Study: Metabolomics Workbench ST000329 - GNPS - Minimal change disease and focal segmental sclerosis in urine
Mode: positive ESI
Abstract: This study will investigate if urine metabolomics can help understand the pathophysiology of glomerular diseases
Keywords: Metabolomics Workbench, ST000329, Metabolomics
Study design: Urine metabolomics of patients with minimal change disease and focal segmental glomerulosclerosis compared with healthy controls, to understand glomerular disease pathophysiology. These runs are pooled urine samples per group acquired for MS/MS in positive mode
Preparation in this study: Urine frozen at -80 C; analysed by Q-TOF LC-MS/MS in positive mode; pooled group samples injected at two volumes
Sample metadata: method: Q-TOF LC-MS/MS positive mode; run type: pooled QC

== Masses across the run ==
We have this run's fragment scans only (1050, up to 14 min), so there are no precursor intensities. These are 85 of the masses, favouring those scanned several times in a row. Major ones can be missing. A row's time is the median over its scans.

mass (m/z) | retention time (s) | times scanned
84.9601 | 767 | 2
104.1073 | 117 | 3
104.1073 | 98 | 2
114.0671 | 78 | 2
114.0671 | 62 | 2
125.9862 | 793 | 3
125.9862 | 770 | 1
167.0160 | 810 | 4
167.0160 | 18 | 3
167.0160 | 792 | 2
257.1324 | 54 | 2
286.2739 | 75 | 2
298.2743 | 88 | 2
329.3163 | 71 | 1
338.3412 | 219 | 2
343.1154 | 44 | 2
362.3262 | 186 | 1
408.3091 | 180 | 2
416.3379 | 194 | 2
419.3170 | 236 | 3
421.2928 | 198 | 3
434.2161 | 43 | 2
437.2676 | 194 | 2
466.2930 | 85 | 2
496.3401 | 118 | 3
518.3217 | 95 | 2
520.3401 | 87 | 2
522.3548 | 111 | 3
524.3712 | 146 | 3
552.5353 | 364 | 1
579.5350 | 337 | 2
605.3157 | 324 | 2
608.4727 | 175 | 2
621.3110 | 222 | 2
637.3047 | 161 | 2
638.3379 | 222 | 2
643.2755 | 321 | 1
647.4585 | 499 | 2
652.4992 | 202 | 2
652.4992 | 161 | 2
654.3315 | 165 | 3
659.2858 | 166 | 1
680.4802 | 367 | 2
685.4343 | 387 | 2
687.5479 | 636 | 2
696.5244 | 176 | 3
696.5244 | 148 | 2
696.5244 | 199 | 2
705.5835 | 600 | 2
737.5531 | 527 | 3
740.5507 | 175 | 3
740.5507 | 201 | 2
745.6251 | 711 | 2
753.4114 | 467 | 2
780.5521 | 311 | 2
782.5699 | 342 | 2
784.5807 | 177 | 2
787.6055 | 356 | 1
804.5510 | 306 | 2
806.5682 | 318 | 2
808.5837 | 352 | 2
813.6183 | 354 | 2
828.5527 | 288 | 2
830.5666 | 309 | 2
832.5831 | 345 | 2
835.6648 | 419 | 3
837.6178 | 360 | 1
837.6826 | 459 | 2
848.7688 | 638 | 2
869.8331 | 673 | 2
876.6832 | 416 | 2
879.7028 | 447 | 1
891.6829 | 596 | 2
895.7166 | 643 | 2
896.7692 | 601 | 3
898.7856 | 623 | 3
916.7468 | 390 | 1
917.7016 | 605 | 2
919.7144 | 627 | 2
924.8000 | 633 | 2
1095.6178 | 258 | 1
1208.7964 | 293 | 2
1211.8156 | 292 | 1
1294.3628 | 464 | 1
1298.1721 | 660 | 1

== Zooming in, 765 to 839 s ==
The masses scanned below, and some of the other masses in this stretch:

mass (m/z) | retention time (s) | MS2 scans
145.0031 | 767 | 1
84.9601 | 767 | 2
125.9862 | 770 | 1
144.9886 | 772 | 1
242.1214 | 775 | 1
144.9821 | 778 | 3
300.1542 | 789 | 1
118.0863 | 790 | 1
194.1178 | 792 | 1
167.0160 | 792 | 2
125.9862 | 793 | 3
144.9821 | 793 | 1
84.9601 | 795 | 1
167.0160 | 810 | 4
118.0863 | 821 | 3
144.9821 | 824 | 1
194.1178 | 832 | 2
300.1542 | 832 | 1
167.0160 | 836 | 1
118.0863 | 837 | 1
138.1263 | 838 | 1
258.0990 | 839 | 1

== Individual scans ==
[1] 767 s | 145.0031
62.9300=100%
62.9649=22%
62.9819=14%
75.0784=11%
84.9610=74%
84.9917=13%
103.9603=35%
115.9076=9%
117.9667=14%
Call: Likely inorganic or metal-containing ion.

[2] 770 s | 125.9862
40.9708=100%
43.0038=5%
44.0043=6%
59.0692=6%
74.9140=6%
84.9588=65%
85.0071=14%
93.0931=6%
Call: Likely inorganic or metal-containing ion.

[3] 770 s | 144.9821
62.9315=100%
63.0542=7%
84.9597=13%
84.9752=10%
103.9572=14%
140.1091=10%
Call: Likely inorganic or metal-containing ion. This scan alone may not settle the call.

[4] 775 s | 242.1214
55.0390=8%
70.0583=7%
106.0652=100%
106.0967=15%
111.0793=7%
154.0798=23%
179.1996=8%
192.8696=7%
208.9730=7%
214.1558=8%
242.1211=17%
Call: Formula candidates: C12H20NO2S+, score 0.57. If right, neutral C12H19NO2S, [M+H]+. Assuming C12H20NO2S+: assigned product ions: 111.0793 C7H11O+, 106.0652 C7H8N+. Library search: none.

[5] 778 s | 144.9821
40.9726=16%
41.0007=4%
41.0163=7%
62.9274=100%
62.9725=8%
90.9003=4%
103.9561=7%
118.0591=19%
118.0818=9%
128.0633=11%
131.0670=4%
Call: Likely inorganic or metal-containing ion. This scan alone may not settle the call.

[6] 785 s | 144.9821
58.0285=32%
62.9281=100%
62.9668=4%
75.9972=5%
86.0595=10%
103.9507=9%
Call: Likely inorganic or metal-containing ion. This scan alone may not settle the call.

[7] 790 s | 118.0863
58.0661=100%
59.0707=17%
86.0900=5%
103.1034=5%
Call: Composition C5H12NO2+; not identified further.

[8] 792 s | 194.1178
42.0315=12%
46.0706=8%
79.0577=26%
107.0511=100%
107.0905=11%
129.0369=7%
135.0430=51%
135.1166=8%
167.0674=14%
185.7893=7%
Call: Composition C11H16NO2+; not identified further. This scan alone may not settle the call. Much of the strong signal is not assigned to this ion.

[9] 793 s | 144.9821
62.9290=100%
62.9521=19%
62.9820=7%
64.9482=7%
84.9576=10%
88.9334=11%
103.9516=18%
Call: Likely inorganic or metal-containing ion. This scan alone may not settle the call.

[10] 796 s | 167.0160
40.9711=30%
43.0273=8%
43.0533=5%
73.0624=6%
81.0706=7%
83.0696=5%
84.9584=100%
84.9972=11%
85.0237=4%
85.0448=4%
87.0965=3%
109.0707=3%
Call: Likely inorganic or metal-containing ion.

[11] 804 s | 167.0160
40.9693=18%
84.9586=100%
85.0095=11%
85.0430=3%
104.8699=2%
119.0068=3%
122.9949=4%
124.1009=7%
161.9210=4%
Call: Likely inorganic or metal-containing ion. This scan alone may not settle the call.

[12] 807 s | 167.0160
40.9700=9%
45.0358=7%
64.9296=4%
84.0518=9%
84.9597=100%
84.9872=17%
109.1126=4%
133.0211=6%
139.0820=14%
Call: Likely inorganic or metal-containing ion. This scan alone may not settle the call.

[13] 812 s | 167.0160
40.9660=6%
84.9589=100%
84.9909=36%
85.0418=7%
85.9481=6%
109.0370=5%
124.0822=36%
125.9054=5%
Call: Likely inorganic or metal-containing ion. This scan alone may not settle the call.

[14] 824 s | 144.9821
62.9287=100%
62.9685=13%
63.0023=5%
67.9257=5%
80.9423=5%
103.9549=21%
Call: Likely inorganic or metal-containing ion.

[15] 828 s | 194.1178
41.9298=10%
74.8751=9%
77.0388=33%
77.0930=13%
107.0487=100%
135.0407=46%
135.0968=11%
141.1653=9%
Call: Composition C11H16NO2+; not identified further. This scan alone may not settle the call.
Assigned peaks:
77.0388 C6H5+
107.0487 C7H7O+ loss of C4H9NO

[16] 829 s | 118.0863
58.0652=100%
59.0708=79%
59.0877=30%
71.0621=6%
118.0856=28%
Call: Composition C5H12NO2+; not identified further.

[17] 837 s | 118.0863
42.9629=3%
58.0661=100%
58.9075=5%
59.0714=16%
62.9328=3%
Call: Composition C5H12NO2+; not identified further.

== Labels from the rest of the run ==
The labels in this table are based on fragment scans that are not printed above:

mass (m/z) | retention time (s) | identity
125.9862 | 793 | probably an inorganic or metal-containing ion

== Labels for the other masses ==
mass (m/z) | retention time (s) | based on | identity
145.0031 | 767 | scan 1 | probably an inorganic or metal-containing ion
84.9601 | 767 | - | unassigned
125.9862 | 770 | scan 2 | probably an inorganic or metal-containing ion
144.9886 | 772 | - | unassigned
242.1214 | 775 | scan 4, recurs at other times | unassigned (perhaps background, or a peak's tail)
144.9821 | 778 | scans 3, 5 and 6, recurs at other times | probably an inorganic or metal-containing ion (perhaps background, or a peak's tail)
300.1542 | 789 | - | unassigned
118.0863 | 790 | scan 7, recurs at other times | probably C5H12NO2+ (perhaps background, or a peak's tail)
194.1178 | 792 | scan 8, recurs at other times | probably C11H16NO2+ (the spectrum may be mixed) (perhaps background, or a peak's tail)
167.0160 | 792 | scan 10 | probably an inorganic or metal-containing ion
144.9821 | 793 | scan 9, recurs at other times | probably an inorganic or metal-containing ion (perhaps background, or a peak's tail)
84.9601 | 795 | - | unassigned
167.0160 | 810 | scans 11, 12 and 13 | probably an inorganic or metal-containing ion
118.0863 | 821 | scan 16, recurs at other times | probably C5H12NO2+ (perhaps background, or a peak's tail)
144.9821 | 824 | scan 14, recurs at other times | probably an inorganic or metal-containing ion (perhaps background, or a peak's tail)
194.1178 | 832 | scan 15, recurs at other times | probably C11H16NO2+ (perhaps background, or a peak's tail)
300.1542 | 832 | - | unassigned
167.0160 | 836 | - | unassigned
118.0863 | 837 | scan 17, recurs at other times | probably C5H12NO2+ (perhaps background, or a peak's tail)
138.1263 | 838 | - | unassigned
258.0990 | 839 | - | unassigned